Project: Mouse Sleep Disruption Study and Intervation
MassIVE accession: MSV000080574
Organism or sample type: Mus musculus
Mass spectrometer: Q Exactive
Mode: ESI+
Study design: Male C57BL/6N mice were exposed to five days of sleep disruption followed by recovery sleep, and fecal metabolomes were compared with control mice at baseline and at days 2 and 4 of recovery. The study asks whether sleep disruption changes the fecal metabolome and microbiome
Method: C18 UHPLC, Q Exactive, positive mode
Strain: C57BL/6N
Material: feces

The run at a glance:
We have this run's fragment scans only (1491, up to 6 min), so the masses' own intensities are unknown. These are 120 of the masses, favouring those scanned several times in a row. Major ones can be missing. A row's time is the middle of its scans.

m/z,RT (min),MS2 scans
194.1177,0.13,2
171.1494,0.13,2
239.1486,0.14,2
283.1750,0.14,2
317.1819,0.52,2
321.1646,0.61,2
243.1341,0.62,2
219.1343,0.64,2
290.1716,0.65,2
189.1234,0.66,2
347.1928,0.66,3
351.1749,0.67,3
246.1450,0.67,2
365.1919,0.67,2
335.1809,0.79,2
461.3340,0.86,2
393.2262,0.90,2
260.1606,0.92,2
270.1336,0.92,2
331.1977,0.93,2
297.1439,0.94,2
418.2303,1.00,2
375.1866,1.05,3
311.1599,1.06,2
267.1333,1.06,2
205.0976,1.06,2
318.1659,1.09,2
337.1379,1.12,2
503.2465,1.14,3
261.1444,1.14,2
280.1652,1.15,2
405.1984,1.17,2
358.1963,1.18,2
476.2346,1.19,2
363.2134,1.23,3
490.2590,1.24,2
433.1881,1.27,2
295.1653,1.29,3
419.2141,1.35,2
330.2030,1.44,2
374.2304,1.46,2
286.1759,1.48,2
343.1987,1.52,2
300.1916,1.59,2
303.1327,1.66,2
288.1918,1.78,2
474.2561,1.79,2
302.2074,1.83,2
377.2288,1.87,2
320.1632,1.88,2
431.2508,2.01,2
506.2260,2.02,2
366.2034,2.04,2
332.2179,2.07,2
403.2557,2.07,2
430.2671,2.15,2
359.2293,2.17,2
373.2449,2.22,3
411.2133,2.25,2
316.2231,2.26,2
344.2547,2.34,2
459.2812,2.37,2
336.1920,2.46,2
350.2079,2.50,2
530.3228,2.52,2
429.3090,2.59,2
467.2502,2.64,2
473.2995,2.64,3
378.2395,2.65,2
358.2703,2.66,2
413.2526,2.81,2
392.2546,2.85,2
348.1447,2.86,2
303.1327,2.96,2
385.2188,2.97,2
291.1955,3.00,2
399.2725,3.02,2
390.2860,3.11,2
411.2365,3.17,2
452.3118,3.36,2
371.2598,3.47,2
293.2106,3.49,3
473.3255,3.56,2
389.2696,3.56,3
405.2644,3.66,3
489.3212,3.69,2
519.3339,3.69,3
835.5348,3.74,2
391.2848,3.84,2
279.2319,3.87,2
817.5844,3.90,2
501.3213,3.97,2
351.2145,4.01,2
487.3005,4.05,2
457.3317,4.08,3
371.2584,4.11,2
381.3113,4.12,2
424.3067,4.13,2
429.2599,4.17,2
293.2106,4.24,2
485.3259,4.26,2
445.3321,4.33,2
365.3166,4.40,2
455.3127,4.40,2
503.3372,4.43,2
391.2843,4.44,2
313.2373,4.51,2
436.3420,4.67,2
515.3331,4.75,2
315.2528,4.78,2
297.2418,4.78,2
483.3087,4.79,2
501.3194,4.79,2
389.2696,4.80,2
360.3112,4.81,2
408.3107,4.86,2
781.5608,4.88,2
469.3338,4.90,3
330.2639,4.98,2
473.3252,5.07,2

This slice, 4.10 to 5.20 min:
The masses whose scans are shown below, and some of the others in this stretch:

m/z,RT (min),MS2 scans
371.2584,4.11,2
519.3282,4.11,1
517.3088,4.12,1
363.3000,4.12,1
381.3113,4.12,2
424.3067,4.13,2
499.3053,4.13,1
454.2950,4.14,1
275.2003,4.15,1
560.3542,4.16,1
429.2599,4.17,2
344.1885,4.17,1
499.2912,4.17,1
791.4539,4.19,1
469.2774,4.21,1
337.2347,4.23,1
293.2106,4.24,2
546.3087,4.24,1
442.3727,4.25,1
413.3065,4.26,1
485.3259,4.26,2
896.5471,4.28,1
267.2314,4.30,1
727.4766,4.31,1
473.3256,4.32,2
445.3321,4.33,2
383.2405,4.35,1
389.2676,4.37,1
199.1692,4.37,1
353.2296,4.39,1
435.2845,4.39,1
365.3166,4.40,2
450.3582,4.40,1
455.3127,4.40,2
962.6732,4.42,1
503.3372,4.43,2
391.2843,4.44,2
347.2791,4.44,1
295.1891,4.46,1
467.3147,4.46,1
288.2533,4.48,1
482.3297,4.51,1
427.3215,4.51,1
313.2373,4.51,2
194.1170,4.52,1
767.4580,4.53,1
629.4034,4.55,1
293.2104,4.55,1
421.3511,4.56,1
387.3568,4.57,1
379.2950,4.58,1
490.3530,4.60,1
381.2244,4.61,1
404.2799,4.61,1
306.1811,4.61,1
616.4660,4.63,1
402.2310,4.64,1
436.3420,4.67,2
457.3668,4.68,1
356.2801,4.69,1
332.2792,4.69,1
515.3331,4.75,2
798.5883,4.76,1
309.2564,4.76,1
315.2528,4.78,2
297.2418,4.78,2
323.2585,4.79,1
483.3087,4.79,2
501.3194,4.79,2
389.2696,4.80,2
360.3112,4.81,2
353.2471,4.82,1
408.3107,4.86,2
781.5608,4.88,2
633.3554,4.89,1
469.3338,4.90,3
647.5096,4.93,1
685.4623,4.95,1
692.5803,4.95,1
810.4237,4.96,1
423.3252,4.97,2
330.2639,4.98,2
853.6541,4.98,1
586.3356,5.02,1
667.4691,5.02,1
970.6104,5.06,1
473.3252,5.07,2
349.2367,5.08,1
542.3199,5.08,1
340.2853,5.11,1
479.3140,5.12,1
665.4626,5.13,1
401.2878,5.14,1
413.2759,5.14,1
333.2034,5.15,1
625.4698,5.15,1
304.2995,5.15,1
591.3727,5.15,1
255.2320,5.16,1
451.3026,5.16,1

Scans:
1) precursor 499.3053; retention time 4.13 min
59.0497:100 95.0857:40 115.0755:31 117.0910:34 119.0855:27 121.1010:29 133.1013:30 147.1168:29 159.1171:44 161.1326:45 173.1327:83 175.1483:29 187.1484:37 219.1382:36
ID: Level 4: C30H43O6+.
Peak formulas, by exact mass:
219.1382 C14H19O2+
187.1484 C14H19+
175.1483 C13H19+
173.1327 C13H17+
161.1326 C12H17+
159.1171 C12H15+
147.1168 C11H15+
133.1013 C10H13+
121.1010 C9H13+
119.0855 C9H11+
117.0910 C6H13O2+
115.0755 C6H11O2+
95.0857 C7H11+
59.0497 C3H7O+

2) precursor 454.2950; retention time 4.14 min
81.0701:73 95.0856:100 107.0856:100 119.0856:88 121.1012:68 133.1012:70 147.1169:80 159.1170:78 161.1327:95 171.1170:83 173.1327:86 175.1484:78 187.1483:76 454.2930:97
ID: Best ion formula, uncertain: C28H40NO4+.
Peak formulas, by exact mass:
454.2930 precursor
187.1483 C14H19+
175.1484 C13H19+
173.1327 C13H17+
171.1170 C13H15+
161.1327 C12H17+
159.1170 C12H15+
147.1169 C11H15+
133.1012 C10H13+
121.1012 C9H13+
119.0856 C9H11+
107.0856 C8H11+
95.0856 C7H11+
81.0701 C6H9+

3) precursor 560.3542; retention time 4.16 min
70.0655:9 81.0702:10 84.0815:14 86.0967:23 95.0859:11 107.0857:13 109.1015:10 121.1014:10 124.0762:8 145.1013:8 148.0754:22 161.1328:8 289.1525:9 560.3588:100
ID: By mass alone: 161.1328 C12H17+, 145.1013 C11H13+, 124.0762 C7H10NO+, 121.1014 C9H13+, 109.1015 C8H13+, 107.0857 C8H11+, 95.0859 C7H11+, 86.0967 C5H12N+, 84.0815 C5H10N+, 81.0702 C6H9+, 70.0655 C4H8N+. Commonly read as 86.0967 (leucine or isoleucine immonium), 84.0815 (lysine or pipecolate immonium), 70.0655 (proline immonium), though other structures fit.

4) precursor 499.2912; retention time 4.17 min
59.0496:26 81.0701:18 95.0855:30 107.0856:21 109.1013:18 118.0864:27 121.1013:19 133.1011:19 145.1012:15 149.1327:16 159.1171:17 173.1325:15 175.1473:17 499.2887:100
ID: By mass alone: 173.1325 C13H17+, 159.1171 C12H15+, 149.1327 C11H17+, 145.1012 C11H13+, 133.1011 C10H13+, 121.1013 C9H13+, 118.0864 C5H12NO2+, 109.1013 C8H13+, 107.0856 C8H11+, 95.0855 C7H11+, 81.0701 C6H9+, 59.0496 C3H7O+. Formula candidates: C27H39N4O5+, score 0.13.

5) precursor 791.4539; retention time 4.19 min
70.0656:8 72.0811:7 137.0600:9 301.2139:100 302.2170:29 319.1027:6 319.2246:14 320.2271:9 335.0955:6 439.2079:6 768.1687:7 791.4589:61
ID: Best ion formula, uncertain: C41H68NaO13+. A better scan would help confirm this.
Peak formulas, by exact mass:
791.4589 precursor
439.2079 C24H32NaO6+
335.0955 C11H20NaO10+
319.2246 C18H32NaO3+
319.1027 C13H19O9+
301.2139 C18H30NaO2+
137.0600 C8H9O2+

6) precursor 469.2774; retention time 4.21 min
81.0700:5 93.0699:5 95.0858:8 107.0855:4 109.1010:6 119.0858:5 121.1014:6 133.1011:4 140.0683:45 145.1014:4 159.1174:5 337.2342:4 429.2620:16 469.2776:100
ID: By mass alone: 159.1174 C12H15+, 145.1014 C11H13+, 133.1011 C10H13+, 121.1014 C9H13+, 119.0858 C9H11+, 109.1010 C8H13+, 107.0855 C8H11+, 95.0858 C7H11+, 93.0699 C7H9+, 81.0700 C6H9+.

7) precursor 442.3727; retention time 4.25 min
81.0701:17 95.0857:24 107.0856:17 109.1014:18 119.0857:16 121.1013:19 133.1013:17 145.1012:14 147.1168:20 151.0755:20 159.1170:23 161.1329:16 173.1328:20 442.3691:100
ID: Formula candidates: C26H52NO2S+, score 0.57. The first would be C26H51NO2S as [M+H]+. If C26H52NO2S+: assigned product ions: 173.1328 C13H17+, 161.1329 C12H17+, 159.1170 C12H15+, 151.0755 C9H11O2+, 147.1168 C11H15+, 145.1012 C11H13+, 133.1013 C10H13+, 121.1013 C9H13+, 119.0857 C9H11+, 109.1014 C8H13+, 107.0856 C8H11+, 95.0857 C7H11+, 81.0701 C6H9+.

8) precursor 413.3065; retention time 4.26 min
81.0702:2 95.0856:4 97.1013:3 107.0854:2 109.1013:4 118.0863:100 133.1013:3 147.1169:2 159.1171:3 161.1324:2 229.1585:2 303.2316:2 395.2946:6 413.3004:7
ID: The ion is C27H41O3+. Much of the strong signal is not assigned to this ion.

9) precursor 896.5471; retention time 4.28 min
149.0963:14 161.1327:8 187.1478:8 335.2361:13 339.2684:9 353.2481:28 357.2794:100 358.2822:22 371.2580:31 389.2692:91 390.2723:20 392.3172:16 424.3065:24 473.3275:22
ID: By mass alone: 161.1327 C12H17+, 149.0963 C10H13O+.

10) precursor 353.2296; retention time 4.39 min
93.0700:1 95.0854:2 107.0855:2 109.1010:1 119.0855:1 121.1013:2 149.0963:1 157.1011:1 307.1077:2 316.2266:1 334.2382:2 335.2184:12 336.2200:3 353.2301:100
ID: Ion C18H34NaO5+, likely [M+Na]+ of C18H34O5; structure open. A better scan would help confirm this.
Peak formulas, by exact mass:
353.2301 precursor
335.2184 C18H32NaO4+
157.1011 C12H13+
149.0963 C10H13O+
121.1013 C9H13+
119.0855 C9H11+
109.1010 C8H13+
107.0855 C8H11+
95.0854 C7H11+
93.0700 C7H9+

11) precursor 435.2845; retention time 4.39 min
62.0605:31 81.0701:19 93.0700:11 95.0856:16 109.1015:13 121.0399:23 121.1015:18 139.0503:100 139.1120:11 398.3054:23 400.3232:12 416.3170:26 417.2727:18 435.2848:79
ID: Ion C24H39N2O5+, likely [M+H]+ of C24H38N2O5; structure open. A better scan would help confirm this.
Peak formulas, by exact mass:
435.2848 precursor
139.1120 C9H15O+
139.0503 C6H7N2O2+
121.1015 C9H13+
121.0399 C6H5N2O+
109.1015 C8H13+
95.0856 C7H11+
93.0700 C7H9+
81.0701 C6H9+
62.0605 C2H8NO+

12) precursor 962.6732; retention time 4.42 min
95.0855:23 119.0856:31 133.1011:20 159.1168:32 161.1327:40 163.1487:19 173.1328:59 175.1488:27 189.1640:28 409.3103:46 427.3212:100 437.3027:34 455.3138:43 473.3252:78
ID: Best ion formula, uncertain: C58H92NO10+. Another ion of the same compound would help confirm this.
Peak formulas, by exact mass:
473.3252 C29H45O5+
455.3138 C29H43O4+
427.3212 C28H43O3+
409.3103 C28H41O2+
189.1640 C14H21+
175.1488 C13H19+
173.1328 C13H17+
163.1487 C12H19+
161.1327 C12H17+
159.1168 C12H15+
133.1011 C10H13+
119.0856 C9H11+
95.0855 C7H11+

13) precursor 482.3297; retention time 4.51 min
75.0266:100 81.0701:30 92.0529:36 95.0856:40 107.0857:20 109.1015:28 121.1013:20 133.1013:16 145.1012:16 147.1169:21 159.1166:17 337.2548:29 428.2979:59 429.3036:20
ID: Likely CSCCNC(=O)CCC(C)C1CCC2C3C(O)CC4CC(O)CCC4(C)C3CC(O)C12C (C27H47NO4S, [M+H]+). Class: Steroids and steroid derivatives.
Peak formulas, by exact mass:
428.2979 C27H42NOS+
159.1166 C12H15+
147.1169 C11H15+
145.1012 C11H13+
133.1013 C10H13+
121.1013 C9H13+
109.1015 C8H13+
107.0857 C8H11+
95.0856 C7H11+
92.0529 C3H10NS+
81.0701 C6H9+
75.0266 C3H7S+
Possible structures for C27H47NO4S [M+H]+ (probability):
CSCCNC(=O)CCC(C)C1CCC2C3C(O)CC4CC(O)CCC4(C)C3CC(O)C12C 0.70
CSCCNC(=O)CCC(C)C1CCC2C3C(O)C(O)C4CC(O)CCC4(C)C3CCC12C 0.08
CSCCNC1CCC2(C)C(C1)CC(O)C1C2CC(O)C2(C)C(C(C)CCC(=O)O)CCC12 0.03
something else 0.19

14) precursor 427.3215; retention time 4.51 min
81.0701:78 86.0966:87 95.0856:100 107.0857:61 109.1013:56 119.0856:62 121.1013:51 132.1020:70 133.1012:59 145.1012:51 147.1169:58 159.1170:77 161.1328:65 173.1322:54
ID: By mass alone: 173.1322 C13H17+, 161.1328 C12H17+, 159.1170 C12H15+, 147.1169 C11H15+, 145.1012 C11H13+, 133.1012 C10H13+, 121.1013 C9H13+, 119.0856 C9H11+, 109.1013 C8H13+, 107.0857 C8H11+, 95.0856 C7H11+, 86.0966 C5H12N+, 81.0701 C6H9+. Commonly read as 86.0966 (leucine or isoleucine immonium), though other structures fit.

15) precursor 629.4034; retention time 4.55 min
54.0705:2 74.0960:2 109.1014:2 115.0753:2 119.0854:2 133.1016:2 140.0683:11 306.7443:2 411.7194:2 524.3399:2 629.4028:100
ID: The ion is C35H58NaO8+. Another ion of the same compound would help confirm this.

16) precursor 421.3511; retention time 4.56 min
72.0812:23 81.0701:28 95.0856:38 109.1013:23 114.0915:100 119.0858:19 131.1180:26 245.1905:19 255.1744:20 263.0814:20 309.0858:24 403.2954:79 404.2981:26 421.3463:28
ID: By mass alone: 119.0858 C9H11+, 114.0915 C6H12NO+, 109.1013 C8H13+, 95.0856 C7H11+, 81.0701 C6H9+, 72.0812 C4H10N+.

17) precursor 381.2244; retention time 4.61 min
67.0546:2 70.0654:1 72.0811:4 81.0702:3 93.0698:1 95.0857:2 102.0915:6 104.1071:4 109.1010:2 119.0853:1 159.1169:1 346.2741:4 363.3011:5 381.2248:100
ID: By mass alone: 159.1169 C12H15+, 119.0853 C9H11+, 109.1010 C8H13+, 104.1071 C5H14NO+, 102.0915 C5H12NO+, 95.0857 C7H11+, 93.0698 C7H9+, 81.0702 C6H9+, 72.0811 C4H10N+, 70.0654 C4H8N+, 67.0546 C5H7+. Commonly read as 104.1071 (choline), 70.0654 (proline immonium), though other structures fit.

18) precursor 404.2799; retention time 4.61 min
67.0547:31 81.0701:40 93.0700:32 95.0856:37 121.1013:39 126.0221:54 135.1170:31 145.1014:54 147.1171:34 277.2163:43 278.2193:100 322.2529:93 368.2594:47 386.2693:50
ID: Ion C24H38NO4+, likely [M+H]+ of C24H37NO4; structure open. Class: Steroids and steroid derivatives.
Peak formulas, by exact mass:
386.2693 C24H36NO3+
368.2594 C24H34NO2+
322.2529 C23H32N+
277.2163 C18H29O2+
147.1171 C11H15+
145.1014 C11H13+
135.1170 C10H15+
121.1013 C9H13+
95.0856 C7H11+
93.0700 C7H9+
81.0701 C6H9+
67.0547 C5H7+

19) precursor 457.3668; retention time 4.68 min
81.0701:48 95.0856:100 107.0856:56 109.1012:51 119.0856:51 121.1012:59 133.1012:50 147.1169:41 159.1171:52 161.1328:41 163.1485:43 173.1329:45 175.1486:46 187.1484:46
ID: Ion C30H49O3+, likely [M+H]+ of C30H48O3; structure open.
Peak formulas, by exact mass:
187.1484 C14H19+
175.1486 C13H19+
173.1329 C13H17+
163.1485 C12H19+
161.1328 C12H17+
159.1171 C12H15+
147.1169 C11H15+
133.1012 C10H13+
121.1012 C9H13+
119.0856 C9H11+
109.1012 C8H13+
107.0856 C8H11+
95.0856 C7H11+
81.0701 C6H9+

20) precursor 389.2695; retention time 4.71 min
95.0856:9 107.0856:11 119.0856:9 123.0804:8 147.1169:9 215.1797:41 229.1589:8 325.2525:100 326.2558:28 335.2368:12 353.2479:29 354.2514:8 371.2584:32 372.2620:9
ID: [M+H]+ of C24H36O4; a weak lead is 3,12-Diketocholanic acid, CC(CCC(=O)O)C1CCC2C3CCC4CC(=O)CCC4(C)C3CC(=O)C12C or something close to it. Class: Steroids and steroid derivatives.
Peak formulas, by exact mass:
371.2584 C24H35O3+
353.2479 C24H33O2+
335.2368 C24H31O+
325.2525 C23H33O+
229.1589 C16H21O+
215.1797 C16H23+
147.1169 C11H15+
123.0804 C8H11O+
119.0856 C9H11+
107.0856 C8H11+
95.0856 C7H11+
Possible structures for C24H36O4 [M+H]+ (probability):
3,12-Diketocholanic acid, CC(CCC(=O)O)C1CCC2C3CCC4CC(=O)CCC4(C)C3CC(=O)C12C 0.40
7,12-Dioxo-5beta-cholan-24-oic acid, CC(CCC(=O)O)C1CCC2C3C(=O)CC4CCCCC4(C)C3CC(=O)C12C 0.04
something else 0.56

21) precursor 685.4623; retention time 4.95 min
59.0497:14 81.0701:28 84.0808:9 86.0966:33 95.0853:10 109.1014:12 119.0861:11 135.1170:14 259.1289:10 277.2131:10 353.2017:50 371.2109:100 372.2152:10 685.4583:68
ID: By mass alone: 135.1170 C10H15+, 119.0861 C9H11+, 109.1014 C8H13+, 95.0853 C7H11+, 86.0966 C5H12N+, 84.0808 C5H10N+, 81.0701 C6H9+, 59.0497 C3H7O+. Commonly read as 86.0966 (leucine or isoleucine immonium), though other structures fit.

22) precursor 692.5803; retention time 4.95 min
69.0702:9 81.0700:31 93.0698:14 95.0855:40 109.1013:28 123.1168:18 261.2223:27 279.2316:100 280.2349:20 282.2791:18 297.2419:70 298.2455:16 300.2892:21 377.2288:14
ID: Formula candidates: C42H78NO6+, score 0.53. The first would be C42H74O6 as [M+NH4]+. If C42H78NO6+: fragments: 300.2892 C18H38NO2+, 297.2419 C18H33O3+, 282.2791 C18H36NO+, 279.2316 C18H31O2+, 261.2223 C18H29O+, 123.1168 C9H15+, 109.1013 C8H13+, 95.0855 C7H11+, 93.0698 C7H9+, 81.0700 C6H9+, 69.0702 C5H9+.

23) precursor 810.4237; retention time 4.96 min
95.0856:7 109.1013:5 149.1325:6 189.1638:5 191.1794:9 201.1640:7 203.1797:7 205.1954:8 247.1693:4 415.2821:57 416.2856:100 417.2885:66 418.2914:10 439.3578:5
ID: Best ion formula, uncertain: C41H64NO15+.

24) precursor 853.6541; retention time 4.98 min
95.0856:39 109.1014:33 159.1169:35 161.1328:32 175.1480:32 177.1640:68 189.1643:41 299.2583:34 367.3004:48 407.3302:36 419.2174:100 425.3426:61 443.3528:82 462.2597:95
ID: By mass alone: 161.1328 C12H17+, 159.1169 C12H15+, 109.1014 C8H13+, 95.0856 C7H11+.

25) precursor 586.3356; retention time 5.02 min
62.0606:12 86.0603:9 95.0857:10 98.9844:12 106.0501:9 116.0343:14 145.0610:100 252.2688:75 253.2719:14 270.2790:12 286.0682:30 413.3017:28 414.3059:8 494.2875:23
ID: Best ion formula, uncertain: C26H53NO11P+. A better scan would help confirm this.
Peak formulas, by exact mass:
494.2875 C23H45NO8P+
413.3017 C20H46O6P+
286.0682 C8H17NO8P+
270.2790 C17H36NO+
252.2688 C17H34N+
116.0343 C4H6NO3+
106.0501 C3H8NO3+
98.9844 H4O4P+
95.0857 C7H11+
86.0603 C4H8NO+
62.0606 C2H8NO+

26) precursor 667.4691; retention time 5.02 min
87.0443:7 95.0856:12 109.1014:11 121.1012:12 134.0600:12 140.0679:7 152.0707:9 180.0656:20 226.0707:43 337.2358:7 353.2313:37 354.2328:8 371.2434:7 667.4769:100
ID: By mass alone: 121.1012 C9H13+, 109.1014 C8H13+, 95.0856 C7H11+, 87.0443 C4H7O2+.

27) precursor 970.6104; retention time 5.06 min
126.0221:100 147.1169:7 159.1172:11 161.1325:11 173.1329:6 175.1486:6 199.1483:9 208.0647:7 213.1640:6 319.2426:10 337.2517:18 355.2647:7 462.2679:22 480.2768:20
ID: By mass alone: 173.1329 C13H17+, 161.1325 C12H17+, 159.1172 C12H15+, 147.1169 C11H15+.

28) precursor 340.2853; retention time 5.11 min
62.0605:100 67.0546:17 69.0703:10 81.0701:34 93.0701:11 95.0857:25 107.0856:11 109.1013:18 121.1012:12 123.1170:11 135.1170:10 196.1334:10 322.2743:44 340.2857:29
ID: A weak lead: NAE 18:2;O, C20H37NO3, [M+H]+.
Peak formulas, by exact mass:
340.2857 precursor
322.2743 C20H36NO2+
196.1334 C11H18NO2+
135.1170 C10H15+
123.1170 C9H15+
121.1012 C9H13+
109.1013 C8H13+
107.0856 C8H11+
95.0857 C7H11+
93.0701 C7H9+
81.0701 C6H9+
69.0703 C5H9+
67.0546 C5H7+
62.0605 C2H8NO+

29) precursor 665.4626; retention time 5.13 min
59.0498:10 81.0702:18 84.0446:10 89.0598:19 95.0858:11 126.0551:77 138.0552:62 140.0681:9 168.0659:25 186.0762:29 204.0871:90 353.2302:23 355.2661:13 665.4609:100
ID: Best ion formula, uncertain: C36H66NaO9+. A better scan would help confirm this. Much of the strong signal is not assigned to this ion.

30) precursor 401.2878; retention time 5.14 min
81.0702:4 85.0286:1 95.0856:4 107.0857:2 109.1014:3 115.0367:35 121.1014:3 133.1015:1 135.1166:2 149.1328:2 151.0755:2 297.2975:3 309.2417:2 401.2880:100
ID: Ion C20H42NaO6+, likely [M+Na]+ of C20H42O6; structure open.
Peak formulas, by exact mass:
401.2880 precursor
151.0755 C9H11O2+
149.1328 C11H17+
135.1166 C10H15+
133.1015 C10H13+
121.1014 C9H13+
115.0367 C3H8NaO3+
109.1014 C8H13+
107.0857 C8H11+
95.0856 C7H11+
85.0286 C4H5O2+
81.0702 C6H9+

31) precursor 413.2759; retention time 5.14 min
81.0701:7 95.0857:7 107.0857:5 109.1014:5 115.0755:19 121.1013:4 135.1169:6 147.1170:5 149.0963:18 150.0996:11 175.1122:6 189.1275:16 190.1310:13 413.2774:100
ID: Ion C23H38N2NaO3+, likely [M+Na]+ of C23H38N2O3; structure open. Another ion of the same compound would help confirm this.
Peak formulas, by exact mass:
413.2774 precursor
189.1275 C13H17O+
175.1122 C12H15O+
149.0963 C10H13O+
147.1170 C11H15+
135.1169 C10H15+
121.1013 C9H13+
115.0755 C6H11O2+
109.1014 C8H13+
107.0857 C8H11+
95.0857 C7H11+
81.0701 C6H9+

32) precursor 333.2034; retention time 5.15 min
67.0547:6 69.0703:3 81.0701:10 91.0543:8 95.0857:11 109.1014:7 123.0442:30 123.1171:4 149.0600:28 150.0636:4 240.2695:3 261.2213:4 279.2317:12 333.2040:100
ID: Best ion formula, uncertain: C18H30NaO4+.
Peak formulas, by exact mass:
333.2040 precursor
149.0600 C9H9O2+
123.1171 C9H15+
123.0442 C7H7O2+
109.1014 C8H13+
95.0857 C7H11+
91.0543 C7H7+
81.0701 C6H9+
69.0703 C5H9+
67.0547 C5H7+

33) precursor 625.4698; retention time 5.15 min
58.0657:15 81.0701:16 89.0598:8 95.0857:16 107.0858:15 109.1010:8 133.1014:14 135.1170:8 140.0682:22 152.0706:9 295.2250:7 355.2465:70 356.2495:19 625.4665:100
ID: The ion is C36H65O8+. A better scan would help confirm this.
Peak formulas, by exact mass:
625.4665 precursor
355.2465 C20H35O5+
135.1170 C10H15+
133.1014 C10H13+
109.1010 C8H13+
107.0858 C8H11+
95.0857 C7H11+
81.0701 C6H9+

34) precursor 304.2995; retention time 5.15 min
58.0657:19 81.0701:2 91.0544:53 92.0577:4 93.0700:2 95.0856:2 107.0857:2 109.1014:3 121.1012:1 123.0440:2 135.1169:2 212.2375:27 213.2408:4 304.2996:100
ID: [M]+ of C21H38N; probably Benzododecinium, CCCCCCCCCCCC[N+](C)(C)Cc1ccccc1 or a near isomer. Class: Benzene and substituted derivatives.
Peak formulas, by exact mass:
304.2996 precursor
212.2375 C14H30N+
135.1169 C10H15+
109.1014 C8H13+
95.0856 C7H11+
93.0700 C7H9+
91.0544 C7H7+
58.0657 C3H8N+

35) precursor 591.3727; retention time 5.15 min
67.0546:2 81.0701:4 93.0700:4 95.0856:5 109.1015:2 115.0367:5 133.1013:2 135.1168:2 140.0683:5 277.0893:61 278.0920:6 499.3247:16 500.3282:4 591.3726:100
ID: By mass alone: 95.0856 C7H11+, 93.0700 C7H9+, 81.0701 C6H9+.

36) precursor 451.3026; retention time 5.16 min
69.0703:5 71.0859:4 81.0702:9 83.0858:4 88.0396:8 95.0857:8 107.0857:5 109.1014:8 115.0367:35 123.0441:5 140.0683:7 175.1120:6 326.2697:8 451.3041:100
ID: Ion C24H44NaO6+, likely [M+Na]+ of C24H44O6; structure open.
Peak formulas, by exact mass:
451.3041 precursor
175.1120 C12H15O+
123.0441 C7H7O2+
115.0367 C3H8NaO3+
109.1014 C8H13+
107.0857 C8H11+
95.0857 C7H11+
83.0858 C6H11+
81.0702 C6H9+
71.0859 C5H11+
69.0703 C5H9+

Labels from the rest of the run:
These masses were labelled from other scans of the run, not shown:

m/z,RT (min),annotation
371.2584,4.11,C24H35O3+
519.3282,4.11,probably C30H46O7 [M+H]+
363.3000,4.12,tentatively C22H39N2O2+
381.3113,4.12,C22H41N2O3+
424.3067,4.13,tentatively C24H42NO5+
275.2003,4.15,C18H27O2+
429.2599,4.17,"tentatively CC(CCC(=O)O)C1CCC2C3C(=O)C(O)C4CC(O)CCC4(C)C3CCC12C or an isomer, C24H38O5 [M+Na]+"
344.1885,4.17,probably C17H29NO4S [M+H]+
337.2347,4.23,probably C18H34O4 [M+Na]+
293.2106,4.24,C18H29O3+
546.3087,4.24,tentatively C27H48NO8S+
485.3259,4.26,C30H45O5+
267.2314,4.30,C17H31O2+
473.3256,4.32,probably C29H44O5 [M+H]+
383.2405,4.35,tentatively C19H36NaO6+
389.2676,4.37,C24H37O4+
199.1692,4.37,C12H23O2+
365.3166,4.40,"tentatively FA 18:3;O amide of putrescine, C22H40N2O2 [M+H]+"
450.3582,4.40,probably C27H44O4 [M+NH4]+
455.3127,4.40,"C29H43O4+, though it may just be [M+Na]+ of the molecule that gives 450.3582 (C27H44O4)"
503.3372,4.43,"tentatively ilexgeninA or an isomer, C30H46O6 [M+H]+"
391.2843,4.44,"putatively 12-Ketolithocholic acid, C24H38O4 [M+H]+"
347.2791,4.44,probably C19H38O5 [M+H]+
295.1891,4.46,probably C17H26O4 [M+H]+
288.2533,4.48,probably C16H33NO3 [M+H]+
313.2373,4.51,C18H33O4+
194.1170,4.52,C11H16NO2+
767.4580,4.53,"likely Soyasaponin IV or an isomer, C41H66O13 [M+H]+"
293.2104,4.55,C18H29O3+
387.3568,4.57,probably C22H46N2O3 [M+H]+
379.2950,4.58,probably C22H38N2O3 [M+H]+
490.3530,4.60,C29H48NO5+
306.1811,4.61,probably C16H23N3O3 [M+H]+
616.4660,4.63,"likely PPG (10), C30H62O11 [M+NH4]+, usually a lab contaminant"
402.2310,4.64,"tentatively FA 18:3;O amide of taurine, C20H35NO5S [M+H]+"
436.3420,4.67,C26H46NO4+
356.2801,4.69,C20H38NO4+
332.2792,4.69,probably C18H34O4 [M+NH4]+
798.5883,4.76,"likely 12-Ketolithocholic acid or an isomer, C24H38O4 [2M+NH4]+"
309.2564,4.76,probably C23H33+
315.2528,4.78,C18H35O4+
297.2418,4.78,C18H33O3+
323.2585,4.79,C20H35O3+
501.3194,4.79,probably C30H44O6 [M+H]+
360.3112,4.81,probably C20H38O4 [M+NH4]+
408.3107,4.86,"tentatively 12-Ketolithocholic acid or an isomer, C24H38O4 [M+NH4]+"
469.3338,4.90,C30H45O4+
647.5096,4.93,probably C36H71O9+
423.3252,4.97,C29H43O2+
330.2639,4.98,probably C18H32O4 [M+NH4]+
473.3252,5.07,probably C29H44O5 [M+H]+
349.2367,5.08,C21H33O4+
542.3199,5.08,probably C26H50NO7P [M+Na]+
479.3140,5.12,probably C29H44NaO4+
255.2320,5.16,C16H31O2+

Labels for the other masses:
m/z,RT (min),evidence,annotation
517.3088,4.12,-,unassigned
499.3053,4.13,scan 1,C30H43O6+
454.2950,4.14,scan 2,tentatively C28H40NO4+
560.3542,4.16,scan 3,unassigned
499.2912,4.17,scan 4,unassigned
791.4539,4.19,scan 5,tentatively C41H68NaO13+
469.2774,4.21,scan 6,unassigned
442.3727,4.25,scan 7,unassigned
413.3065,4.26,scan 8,probably C27H41O3+ (the spectrum may be mixed)
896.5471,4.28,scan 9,unassigned
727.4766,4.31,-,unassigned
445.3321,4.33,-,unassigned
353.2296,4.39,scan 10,probably C18H34O5 [M+Na]+
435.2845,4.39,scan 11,probably C24H38N2O5 [M+H]+
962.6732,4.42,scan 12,tentatively C58H92NO10+
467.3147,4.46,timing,probably [M+H-2H2O]+ of the molecule that gives 503.3372 (tentatively ilexgeninA or an isomer)
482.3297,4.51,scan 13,"likely CSCCNC(=O)CCC(C)C1CCC2C3C(O)CC4CC(O)CCC4(C)C3CC(O)C12C, C27H47NO4S [M+H]+"
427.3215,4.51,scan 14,unassigned
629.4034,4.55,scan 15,probably C35H58NaO8+
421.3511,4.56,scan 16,unassigned
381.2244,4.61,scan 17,unassigned
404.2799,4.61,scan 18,probably C24H37NO4 [M+H]+
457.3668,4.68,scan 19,probably C30H48O3 [M+H]+
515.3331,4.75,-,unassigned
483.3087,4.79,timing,probably [M+H-H2O]+ of the molecule that gives 501.3194 (C30H44O6)
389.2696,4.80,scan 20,"tentatively 3,12-Diketocholanic acid or an isomer, C24H36O4 [M+H]+"
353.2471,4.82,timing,"probably [M+H-2H2O]+ of the molecule that gives 389.2696 (tentatively 3,12-Diketocholanic acid or an isomer)"
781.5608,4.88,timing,probably [2M+H]+ of the molecule that gives 408.3107 (tentatively 12-Ketolithocholic acid or an isomer)
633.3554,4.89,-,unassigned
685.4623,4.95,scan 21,unassigned
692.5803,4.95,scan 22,unassigned
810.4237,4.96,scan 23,tentatively C41H64NO15+
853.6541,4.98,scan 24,unassigned
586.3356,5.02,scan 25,tentatively C26H53NO11P+
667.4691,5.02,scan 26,unassigned
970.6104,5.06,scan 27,unassigned
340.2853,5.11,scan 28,"tentatively NAE 18:2;O, C20H37NO3 [M+H]+"
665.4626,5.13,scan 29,tentatively C36H66NaO9+ (the spectrum may be mixed)
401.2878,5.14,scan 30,probably C20H42O6 [M+Na]+
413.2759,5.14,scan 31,probably C23H38N2O3 [M+Na]+
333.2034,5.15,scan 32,tentatively C18H30NaO4+
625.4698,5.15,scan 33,probably C36H65O8+
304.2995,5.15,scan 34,"likely Benzododecinium or an isomer, C21H38N [M]+, usually a lab contaminant"
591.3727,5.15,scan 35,unassigned
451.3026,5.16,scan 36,probably C24H44O6 [M+Na]+

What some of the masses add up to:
- At 4.43 min, 2 masses probably come from one molecule, tentatively ilexgeninA or an isomer (C30H46O6): 503.3372 [M+H]+ and 467.3147 [M+H-2H2O]+.
- At 4.79 min, 2 masses probably come from one molecule, C30H44O6: 501.3194 [M+H]+ and 483.3087 [M+H-H2O]+.
- At 4.80 min, 2 masses probably come from one molecule, tentatively 3,12-Diketocholanic acid or an isomer (C24H36O4): 389.2696 [M+H]+ and 353.2471 [M+H-2H2O]+.
- At 4.86 min, 2 masses probably come from one molecule, tentatively 12-Ketolithocholic acid or an isomer (C24H38O4): 408.3107 [M+NH4]+ and 781.5608 [2M+H]+.